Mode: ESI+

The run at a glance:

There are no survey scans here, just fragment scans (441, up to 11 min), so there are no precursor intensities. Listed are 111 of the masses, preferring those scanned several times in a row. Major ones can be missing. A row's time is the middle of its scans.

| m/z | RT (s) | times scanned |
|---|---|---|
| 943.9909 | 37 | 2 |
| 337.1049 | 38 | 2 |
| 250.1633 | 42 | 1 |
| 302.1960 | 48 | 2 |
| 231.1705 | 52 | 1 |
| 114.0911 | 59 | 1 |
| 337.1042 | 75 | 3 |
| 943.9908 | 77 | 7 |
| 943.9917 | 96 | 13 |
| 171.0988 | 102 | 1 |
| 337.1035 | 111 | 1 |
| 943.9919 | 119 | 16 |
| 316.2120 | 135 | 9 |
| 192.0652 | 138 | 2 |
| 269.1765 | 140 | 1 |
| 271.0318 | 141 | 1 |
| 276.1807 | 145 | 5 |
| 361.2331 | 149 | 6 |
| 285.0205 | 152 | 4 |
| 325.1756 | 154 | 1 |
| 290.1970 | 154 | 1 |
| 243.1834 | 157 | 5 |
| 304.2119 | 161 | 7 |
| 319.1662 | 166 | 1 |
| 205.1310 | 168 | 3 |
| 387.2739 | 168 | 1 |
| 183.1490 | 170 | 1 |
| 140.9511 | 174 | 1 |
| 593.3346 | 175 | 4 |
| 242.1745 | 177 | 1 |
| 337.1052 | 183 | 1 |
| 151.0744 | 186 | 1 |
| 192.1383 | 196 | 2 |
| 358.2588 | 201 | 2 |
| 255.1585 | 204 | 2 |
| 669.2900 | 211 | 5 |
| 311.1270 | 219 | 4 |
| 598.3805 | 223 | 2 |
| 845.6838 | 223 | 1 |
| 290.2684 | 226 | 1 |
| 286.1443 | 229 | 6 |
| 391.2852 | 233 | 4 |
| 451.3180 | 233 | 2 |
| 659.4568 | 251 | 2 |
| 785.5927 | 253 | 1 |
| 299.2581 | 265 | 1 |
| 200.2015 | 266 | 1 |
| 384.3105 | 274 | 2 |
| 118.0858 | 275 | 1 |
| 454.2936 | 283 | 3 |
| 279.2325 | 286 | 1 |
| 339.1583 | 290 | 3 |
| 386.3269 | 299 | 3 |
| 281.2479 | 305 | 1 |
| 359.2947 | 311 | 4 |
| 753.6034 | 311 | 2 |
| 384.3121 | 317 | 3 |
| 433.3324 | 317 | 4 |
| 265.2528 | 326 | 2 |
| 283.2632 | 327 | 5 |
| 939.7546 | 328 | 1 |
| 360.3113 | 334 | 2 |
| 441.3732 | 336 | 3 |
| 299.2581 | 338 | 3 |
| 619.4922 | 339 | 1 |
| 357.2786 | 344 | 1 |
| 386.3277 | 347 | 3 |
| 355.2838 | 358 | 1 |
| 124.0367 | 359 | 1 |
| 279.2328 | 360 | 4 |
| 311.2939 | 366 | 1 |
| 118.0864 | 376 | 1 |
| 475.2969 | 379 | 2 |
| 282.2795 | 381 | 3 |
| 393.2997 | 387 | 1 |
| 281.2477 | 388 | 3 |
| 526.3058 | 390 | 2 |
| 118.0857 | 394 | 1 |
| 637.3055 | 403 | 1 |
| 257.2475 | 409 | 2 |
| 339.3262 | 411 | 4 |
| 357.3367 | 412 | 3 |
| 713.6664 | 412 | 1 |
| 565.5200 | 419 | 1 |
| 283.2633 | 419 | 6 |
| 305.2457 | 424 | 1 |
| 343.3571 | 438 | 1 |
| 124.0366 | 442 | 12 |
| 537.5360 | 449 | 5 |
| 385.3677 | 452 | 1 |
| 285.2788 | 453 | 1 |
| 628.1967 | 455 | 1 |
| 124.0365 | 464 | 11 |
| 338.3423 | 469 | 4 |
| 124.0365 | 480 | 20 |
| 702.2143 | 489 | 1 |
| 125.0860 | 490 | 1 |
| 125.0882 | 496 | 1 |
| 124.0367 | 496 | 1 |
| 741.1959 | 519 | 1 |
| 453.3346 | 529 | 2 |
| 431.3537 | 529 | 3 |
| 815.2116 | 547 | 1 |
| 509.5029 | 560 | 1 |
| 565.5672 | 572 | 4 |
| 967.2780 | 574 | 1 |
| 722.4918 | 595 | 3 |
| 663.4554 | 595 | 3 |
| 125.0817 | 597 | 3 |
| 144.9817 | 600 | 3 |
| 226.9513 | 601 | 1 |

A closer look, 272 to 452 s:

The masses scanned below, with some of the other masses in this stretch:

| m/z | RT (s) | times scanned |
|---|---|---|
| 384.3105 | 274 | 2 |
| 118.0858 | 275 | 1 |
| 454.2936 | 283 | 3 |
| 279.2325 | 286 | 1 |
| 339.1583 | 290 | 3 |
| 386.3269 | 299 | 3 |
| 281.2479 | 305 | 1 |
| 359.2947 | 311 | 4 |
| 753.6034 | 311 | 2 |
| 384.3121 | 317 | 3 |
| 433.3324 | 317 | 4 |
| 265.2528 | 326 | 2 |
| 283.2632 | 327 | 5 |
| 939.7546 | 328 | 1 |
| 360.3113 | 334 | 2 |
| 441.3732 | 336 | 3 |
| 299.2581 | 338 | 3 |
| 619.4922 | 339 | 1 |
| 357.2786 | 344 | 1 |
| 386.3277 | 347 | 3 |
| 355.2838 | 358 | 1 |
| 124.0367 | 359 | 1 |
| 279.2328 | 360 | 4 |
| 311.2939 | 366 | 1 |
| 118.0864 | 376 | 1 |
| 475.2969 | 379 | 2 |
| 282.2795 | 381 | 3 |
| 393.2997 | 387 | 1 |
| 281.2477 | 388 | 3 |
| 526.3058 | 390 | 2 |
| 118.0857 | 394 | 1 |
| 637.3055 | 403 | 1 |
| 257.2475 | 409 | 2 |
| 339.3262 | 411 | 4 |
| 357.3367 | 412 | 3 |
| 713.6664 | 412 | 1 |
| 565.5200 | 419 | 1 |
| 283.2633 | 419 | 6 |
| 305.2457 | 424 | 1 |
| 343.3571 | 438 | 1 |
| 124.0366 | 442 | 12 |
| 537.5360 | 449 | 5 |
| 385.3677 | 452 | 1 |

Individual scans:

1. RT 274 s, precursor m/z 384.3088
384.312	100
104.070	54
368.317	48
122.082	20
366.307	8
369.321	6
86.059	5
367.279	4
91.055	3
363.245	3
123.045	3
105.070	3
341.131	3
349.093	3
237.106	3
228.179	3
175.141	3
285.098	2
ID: Ion formula probably C22H42NO4+. A better scan would help confirm this. (p = 0.68).
Assigned peaks: 86.059 = C4H8NO+; 91.055 = C7H7+; 104.070 = C4H10NO2+; 105.070 = C8H9+; 122.082 = C4H12NO3+; 123.045 = C7H7O2+; 384.312 = C22H42NO4+ (precursor)

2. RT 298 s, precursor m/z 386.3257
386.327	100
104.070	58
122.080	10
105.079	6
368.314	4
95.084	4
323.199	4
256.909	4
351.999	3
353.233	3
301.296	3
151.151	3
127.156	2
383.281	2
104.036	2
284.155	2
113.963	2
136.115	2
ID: Ion formula C22H44NO4+; adduct and structure open. (p = 0.94).
Assigned peaks: 95.084 = C7H11+; 104.070 = C4H10NO2+; 122.080 = C4H12NO3+; 368.314 = C22H42NO3+ loss of H2O; 386.327 = C22H44NO4+ (precursor)

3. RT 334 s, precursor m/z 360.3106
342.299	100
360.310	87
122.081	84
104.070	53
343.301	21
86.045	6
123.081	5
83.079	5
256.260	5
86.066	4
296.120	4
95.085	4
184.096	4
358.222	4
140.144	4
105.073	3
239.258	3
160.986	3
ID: Ion C20H42NO4+, likely [M+H]+ of C20H41NO4; structure open. (p = 0.96). Likely class: Fatty Acyls.
Chance of each structure for C20H41NO4 [M+H]+: [2-amino-3-hydroxy-2-(hydroxymethyl)propyl] hexadecanoate, CCCCCCCCCCCCCCCC(=O)OCC(N)(CO)CO (0.43); [bis(2-hydroxyethyl)amino] hexadecanoate, CCCCCCCCCCCCCCCC(=O)ON(CCO)CCO (0.27); none of these (0.30)
Assigned peaks: 95.085 = C7H11+; 104.070 = C4H10NO2+; 122.081 = C4H12NO3+; 123.081 = C8H11O+; 342.299 = C20H40NO3+ loss of H2O; 360.310 = C20H42NO4+ (precursor)

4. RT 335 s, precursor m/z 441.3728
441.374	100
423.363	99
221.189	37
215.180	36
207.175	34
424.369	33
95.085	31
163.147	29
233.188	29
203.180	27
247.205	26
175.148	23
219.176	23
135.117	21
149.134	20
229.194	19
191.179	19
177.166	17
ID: Ion formula C30H49O2+; adduct and structure open. (p = 1.00).
Chance of each structure for C30H48O2 [M+H]+: allobetulone, CC1(C)CCC23CCC4(C)C(CCC5C6(C)CCC(=O)C(C)(C)C6CCC54C)C2C1OC3 (0.09); Soyaspongenol C, CC1(C)C=CC2(C)CCC3(C)C(=CCC4C5(C)CCC(O)C(C)(CO)C5CCC43C)C2C1 (0.09); CC1(C)CCC23CCC4(C)C(CCC5C6(C)CC(=O)CC(C)(C)C6CCC54C)C2C1OC3 (0.05); none of these (0.77)
Assigned peaks: 95.085 = C7H11+; 135.117 = C10H15+; 175.148 = C13H19+; 191.179 = C14H23+; 203.180 = C15H23+; 207.175 = C14H23O+; 215.180 = C16H23+; 219.176 = C15H23O+; 221.189 = C15H25O+; 229.194 = C17H25+; 247.205 = C17H27O+; 423.363 = C30H47O+ loss of H2O; 424.369 = C30H48O+•; 441.374 = C30H49O2+ (precursor)

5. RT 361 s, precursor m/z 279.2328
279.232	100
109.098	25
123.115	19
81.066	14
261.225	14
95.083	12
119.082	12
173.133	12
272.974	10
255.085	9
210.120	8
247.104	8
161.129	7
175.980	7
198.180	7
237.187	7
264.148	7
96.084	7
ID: Ion formula probably C18H31O2+.

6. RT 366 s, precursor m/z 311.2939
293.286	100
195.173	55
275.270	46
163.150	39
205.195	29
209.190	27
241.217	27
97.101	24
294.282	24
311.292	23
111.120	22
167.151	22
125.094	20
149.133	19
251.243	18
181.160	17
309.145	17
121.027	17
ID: Ion formula C20H39O2+; adduct and structure open. Much of the strong signal is not assigned to this ion.

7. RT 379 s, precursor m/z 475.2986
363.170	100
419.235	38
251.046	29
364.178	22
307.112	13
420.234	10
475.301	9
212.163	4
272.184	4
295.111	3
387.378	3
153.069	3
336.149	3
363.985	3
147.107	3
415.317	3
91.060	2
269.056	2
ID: [M+H]+ of C28H43O4P; best candidate, uncertain: bis(2,4-ditert-butylphenyl) hydrogen phosphate, CC(C)(C)c1ccc(OP(=O)(O)Oc2ccc(C(C)(C)C)cc2C(C)(C)C)c(C(C)(C)C)c1. (p = 0.54).
Chance of each structure for C28H43O4P [M+H]+: bis(2,4-ditert-butylphenyl) hydrogen phosphate, CC(C)(C)c1ccc(OP(=O)(O)Oc2ccc(C(C)(C)C)cc2C(C)(C)C)c(C(C)(C)C)c1 (0.54); bis(3,5-ditert-butylphenyl) hydrogen phosphate, CC(C)(C)c1cc(OP(=O)(O)Oc2cc(C(C)(C)C)cc(C(C)(C)C)c2)cc(C(C)(C)C)c1 (0.04); none of these (0.42)
Assigned peaks: 251.046 = C12H12O4P+; 363.170 = C20H28O4P+; 364.178 = C20H29O4P+•; 419.235 = C24H36O4P+ loss of C4H8; 475.301 = C28H44O4P+ (precursor)

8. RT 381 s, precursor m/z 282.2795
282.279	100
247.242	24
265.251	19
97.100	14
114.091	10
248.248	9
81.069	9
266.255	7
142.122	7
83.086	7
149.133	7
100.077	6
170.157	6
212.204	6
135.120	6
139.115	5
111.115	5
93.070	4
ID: A weak lead: FA 18:1 amide, C18H35NO, [M+H]+. (p = 0.54).
Assigned peaks: 81.069 = C6H9+; 83.086 = C6H11+; 93.070 = C7H9+; 97.100 = C7H13+; 114.091 = C6H12NO+; 142.122 = C8H16NO+; 149.133 = C11H17+; 247.242 = C18H31+ loss of H2O + NH3; 265.251 = C18H33O+ loss of NH3; 282.279 = C18H36NO+ (precursor)

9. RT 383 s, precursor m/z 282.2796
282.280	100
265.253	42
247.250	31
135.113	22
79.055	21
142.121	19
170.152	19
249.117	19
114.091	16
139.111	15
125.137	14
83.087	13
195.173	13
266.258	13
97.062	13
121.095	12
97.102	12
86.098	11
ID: Ion formula C18H36NO+; adduct and structure open. A better scan would help confirm this.

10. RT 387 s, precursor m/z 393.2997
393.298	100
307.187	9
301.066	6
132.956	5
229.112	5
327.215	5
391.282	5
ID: Ion formula probably C24H41O4+.

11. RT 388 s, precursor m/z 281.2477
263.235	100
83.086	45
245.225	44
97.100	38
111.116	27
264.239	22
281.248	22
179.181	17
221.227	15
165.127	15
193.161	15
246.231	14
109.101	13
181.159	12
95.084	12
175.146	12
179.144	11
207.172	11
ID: Ion C18H33O2+, likely [M+H]+ of C18H32O2; structure open. (p = 0.82). Likely class: Fatty Acyls.
Assigned peaks: 83.086 = C6H11+; 109.101 = C8H13+; 111.116 = C8H15+; 165.127 = C11H17O+; 181.159 = C12H21O+; 221.227 = C16H29+ loss of C2H4O2; 245.225 = C18H29+ loss of 2 H2O; 263.235 = C18H31O+ loss of H2O; 281.248 = C18H33O2+ (precursor)

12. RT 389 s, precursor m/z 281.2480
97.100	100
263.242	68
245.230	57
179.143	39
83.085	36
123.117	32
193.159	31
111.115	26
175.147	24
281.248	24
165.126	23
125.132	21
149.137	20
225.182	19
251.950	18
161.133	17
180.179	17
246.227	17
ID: Ion formula C18H33O2+; adduct and structure open.

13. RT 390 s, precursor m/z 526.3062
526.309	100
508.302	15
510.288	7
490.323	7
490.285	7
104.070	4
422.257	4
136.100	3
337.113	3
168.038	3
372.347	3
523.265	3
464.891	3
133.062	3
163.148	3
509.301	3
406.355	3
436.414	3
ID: Mass differences fit 2 H2O to 490.285. Low-mass fragments fit 163.148 C12H19+, 104.070 C4H10NO2+.

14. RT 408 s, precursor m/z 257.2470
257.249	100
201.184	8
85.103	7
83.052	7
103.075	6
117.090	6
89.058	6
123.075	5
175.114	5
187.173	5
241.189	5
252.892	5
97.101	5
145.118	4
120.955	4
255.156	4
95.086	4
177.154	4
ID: Ion C16H33O2+, likely [M+H]+ of C16H32O2; structure open.

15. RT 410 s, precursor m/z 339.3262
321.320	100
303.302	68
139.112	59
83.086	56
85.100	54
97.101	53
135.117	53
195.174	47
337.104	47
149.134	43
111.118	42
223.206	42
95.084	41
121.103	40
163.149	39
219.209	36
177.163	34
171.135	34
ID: Ion formula C22H43O2+; adduct and structure open.

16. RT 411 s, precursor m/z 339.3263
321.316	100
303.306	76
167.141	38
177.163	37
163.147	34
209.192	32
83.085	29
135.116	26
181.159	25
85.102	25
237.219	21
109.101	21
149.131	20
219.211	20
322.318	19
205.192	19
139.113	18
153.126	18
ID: Ion C22H43O2+, likely [M+H]+ of C22H42O2; structure open. (p = 0.91).
Assigned peaks: 83.085 = C6H11+; 85.102 = C6H13+; 109.101 = C8H13+; 135.116 = C10H15+; 149.131 = C11H17+; 153.126 = C10H17O+; 163.147 = C12H19+; 177.163 = C13H21+; 181.159 = C12H21O+; 303.306 = C22H39+ loss of 2 H2O; 321.316 = C22H41O+ loss of H2O

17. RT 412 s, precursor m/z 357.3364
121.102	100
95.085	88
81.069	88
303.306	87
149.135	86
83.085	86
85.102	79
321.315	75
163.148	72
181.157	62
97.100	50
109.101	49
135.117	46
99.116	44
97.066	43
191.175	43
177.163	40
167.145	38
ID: Ion C22H45O3+, likely [M+H]+ of C22H44O3; structure open. (p = 0.97). Likely class: Fatty Acyls.
Chance of each structure for C22H44O3 [M+H]+: 22-hydroxydocosanoate, O=C(O)CCCCCCCCCCCCCCCCCCCCCO (0.31); 9-hydroxydocosanoic acid, CCCCCCCCCCCCCC(O)CCCCCCCC(=O)O (0.03); none of these (0.66)
Assigned peaks: 81.069 = C6H9+; 83.085 = C6H11+; 85.102 = C6H13+; 95.085 = C7H11+; 97.066 = C6H9O+; 97.100 = C7H13+; 109.101 = C8H13+; 121.102 = C9H13+; 135.117 = C10H15+; 163.148 = C12H19+; 177.163 = C13H21+; 181.157 = C12H21O+; 303.306 = C22H39+ loss of 3 H2O; 321.315 = C22H41O+ loss of 2 H2O

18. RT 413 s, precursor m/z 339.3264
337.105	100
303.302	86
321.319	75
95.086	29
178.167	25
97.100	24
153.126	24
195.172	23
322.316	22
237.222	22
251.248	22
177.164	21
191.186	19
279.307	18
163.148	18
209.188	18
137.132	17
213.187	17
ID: Appears at about the same time as scan 17, and together they fit one molecule, C22H44O3, as [M+H]+ there and [M+H-H2O]+ here. The ion is then C22H43O2+.

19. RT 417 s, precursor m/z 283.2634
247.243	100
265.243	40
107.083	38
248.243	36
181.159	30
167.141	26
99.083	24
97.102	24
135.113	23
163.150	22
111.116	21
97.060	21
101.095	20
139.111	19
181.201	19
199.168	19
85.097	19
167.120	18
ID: Ion formula C18H35O2+; adduct and structure open. Much of the strong signal is not assigned to this ion.

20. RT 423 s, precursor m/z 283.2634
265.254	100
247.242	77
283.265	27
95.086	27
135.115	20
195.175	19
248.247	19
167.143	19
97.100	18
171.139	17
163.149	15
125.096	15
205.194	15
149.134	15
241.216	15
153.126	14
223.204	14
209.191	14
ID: A weak lead: FA 18:1, C18H34O2, [M+H]+. (p = 0.51).
Assigned peaks: 95.086 = C7H11+; 97.100 = C7H13+; 125.096 = C8H13O+; 167.143 = C11H19O+; 171.139 = C10H19O2+; 195.175 = C13H23O+ loss of C5H12O; 205.194 = C15H25+; 209.191 = C14H25O+ loss of C4H10O; 223.204 = C15H27O+ loss of C3H8O; 241.216 = C15H29O2+ loss of C3H6; 247.242 = C18H31+ loss of 2 H2O; 265.254 = C18H33O+ loss of H2O; 283.265 = C18H35O2+ (precursor)

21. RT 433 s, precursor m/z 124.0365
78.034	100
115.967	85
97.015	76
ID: Ion formula probably C4H7NNaO2+. A better scan would help confirm this.

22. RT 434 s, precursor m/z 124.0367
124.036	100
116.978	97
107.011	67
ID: Ion formula probably C4H7NNaO2+. A better scan would help confirm this.

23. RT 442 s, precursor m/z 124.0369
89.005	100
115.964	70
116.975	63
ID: Ion formula probably C4H7NNaO2+. A better scan would help confirm this.

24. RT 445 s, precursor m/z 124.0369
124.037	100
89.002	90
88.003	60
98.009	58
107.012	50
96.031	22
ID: Ion formula probably C4H7NNaO2+. A better scan would help confirm this.

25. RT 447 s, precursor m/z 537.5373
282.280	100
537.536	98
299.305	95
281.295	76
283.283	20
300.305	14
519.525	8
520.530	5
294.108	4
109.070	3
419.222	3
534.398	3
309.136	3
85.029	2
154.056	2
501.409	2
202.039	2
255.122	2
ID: Tentatively N-[2-(hexadecanoylamino)ethyl]hexadecanamide, CCCCCCCCCCCCCCCC(=O)NCCNC(=O)CCCCCCCCCCCCCCC or a related isomer (C34H68N2O2, [M+H]+). (p = 0.65). Likely class: Fatty Acyls.
Assigned peaks: 281.295 = C18H37N2+; 282.280 = C18H36NO+; 299.305 = C18H39N2O+; 519.525 = C34H67N2O+ loss of H2O; 537.536 = C34H69N2O2+ (precursor)

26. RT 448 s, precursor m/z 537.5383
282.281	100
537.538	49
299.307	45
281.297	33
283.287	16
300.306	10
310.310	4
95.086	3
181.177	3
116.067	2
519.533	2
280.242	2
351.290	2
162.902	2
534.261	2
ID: Tentatively N-[2-(hexadecanoylamino)ethyl]hexadecanamide, CCCCCCCCCCCCCCCC(=O)NCCNC(=O)CCCCCCCCCCCCCCC or a related isomer (C34H68N2O2, [M+H]+). (p = 0.66). Likely class: Fatty Acyls.
Assigned peaks: 281.297 = C18H37N2+; 282.281 = C18H36NO+; 299.307 = C18H39N2O+; 310.310 = C20H40NO+; 537.538 = C34H69N2O2+ (precursor)

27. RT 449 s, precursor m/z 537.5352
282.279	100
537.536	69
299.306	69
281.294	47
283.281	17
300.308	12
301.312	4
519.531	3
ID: Tentatively N-[2-(hexadecanoylamino)ethyl]hexadecanamide, CCCCCCCCCCCCCCCC(=O)NCCNC(=O)CCCCCCCCCCCCCCC or a related isomer (C34H68N2O2, [M+H]+). A better scan would help confirm this. (p = 0.63).
Assigned peaks: 281.294 = C18H37N2+; 282.279 = C18H36NO+; 299.306 = C18H39N2O+; 537.536 = C34H69N2O2+ (precursor)

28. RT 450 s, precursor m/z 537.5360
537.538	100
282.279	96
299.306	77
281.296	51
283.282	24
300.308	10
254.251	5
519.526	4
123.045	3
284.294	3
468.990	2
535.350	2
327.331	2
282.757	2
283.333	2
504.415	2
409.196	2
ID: Tentatively N-[2-(hexadecanoylamino)ethyl]hexadecanamide, CCCCCCCCCCCCCCCC(=O)NCCNC(=O)CCCCCCCCCCCCCCC or a related isomer (C34H68N2O2, [M+H]+). (p = 0.66). Likely class: Fatty Acyls.
Assigned peaks: 281.296 = C18H37N2+; 282.279 = C18H36NO+; 299.306 = C18H39N2O+; 537.538 = C34H69N2O2+ (precursor)

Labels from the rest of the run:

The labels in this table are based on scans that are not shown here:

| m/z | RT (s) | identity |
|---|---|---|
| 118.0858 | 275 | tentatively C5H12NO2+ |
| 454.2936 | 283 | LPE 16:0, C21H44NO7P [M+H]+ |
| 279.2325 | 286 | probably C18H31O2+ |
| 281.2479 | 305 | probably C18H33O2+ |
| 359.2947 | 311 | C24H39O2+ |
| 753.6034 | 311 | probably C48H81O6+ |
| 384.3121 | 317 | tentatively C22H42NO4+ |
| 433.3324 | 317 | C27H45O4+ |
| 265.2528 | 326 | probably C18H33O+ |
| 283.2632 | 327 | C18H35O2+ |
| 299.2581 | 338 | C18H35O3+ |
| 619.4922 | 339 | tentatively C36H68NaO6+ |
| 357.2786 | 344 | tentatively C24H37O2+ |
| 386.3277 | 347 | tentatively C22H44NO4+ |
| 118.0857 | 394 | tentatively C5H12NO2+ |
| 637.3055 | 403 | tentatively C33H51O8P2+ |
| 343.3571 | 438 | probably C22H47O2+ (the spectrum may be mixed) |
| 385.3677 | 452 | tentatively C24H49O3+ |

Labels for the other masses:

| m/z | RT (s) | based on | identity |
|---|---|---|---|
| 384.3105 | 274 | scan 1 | tentatively C22H42NO4+ |
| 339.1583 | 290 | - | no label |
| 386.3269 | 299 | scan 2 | C22H44NO4+ |
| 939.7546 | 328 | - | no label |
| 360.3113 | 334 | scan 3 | probably C20H41NO4 [M+H]+ |
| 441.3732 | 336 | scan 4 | C30H49O2+ |
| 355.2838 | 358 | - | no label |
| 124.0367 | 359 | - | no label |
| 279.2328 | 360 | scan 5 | tentatively C18H31O2+ |
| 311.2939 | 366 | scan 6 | probably C20H39O2+ (the spectrum may be mixed) |
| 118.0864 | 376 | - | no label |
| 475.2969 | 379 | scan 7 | tentatively bis(2,4-ditert-butylphenyl) hydrogen phosphate, C28H43O4P [M+H]+, usually a lab contaminant |
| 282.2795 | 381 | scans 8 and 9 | tentatively FA 18:1 amide, C18H35NO [M+H]+, usually a lab contaminant |
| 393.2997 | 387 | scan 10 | tentatively C24H41O4+ |
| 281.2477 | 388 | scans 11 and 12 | probably C18H32O2 [M+H]+ |
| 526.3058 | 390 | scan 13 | no label |
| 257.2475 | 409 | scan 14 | probably C16H32O2 [M+H]+ |
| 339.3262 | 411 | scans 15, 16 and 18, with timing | probably [M+H-H2O]+ of the molecule that gives 357.3367 (C22H44O3) |
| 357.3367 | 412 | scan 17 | probably C22H44O3 [M+H]+ |
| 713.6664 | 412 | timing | probably [2M+H]+ of the molecule that gives 357.3367 (C22H44O3) |
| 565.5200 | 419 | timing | probably [2M+H]+ of the molecule that gives 283.2633 (tentatively FA 18:1) |
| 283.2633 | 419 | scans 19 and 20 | tentatively FA 18:1, C18H34O2 [M+H]+ |
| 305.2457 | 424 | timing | probably [M+Na]+ of the molecule that gives 283.2633 (tentatively FA 18:1) |
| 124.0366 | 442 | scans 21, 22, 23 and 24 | tentatively C4H7NNaO2+ |
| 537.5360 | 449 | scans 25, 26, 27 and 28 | tentatively N-[2-(hexadecanoylamino)ethyl]hexadecanamide or an isomer, C34H68N2O2 [M+H]+, usually a lab contaminant |

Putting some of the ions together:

- At 412 s, 3 masses probably come from one molecule, C22H44O3: 357.3367 [M+H]+, 339.3262 [M+H-H2O]+ and 713.6664 [2M+H]+.
- At 419 s, 3 masses probably come from one molecule, tentatively FA 18:1 (C18H34O2): 283.2633 [M+H]+, 305.2457 [M+Na]+ and 565.5200 [2M+H]+.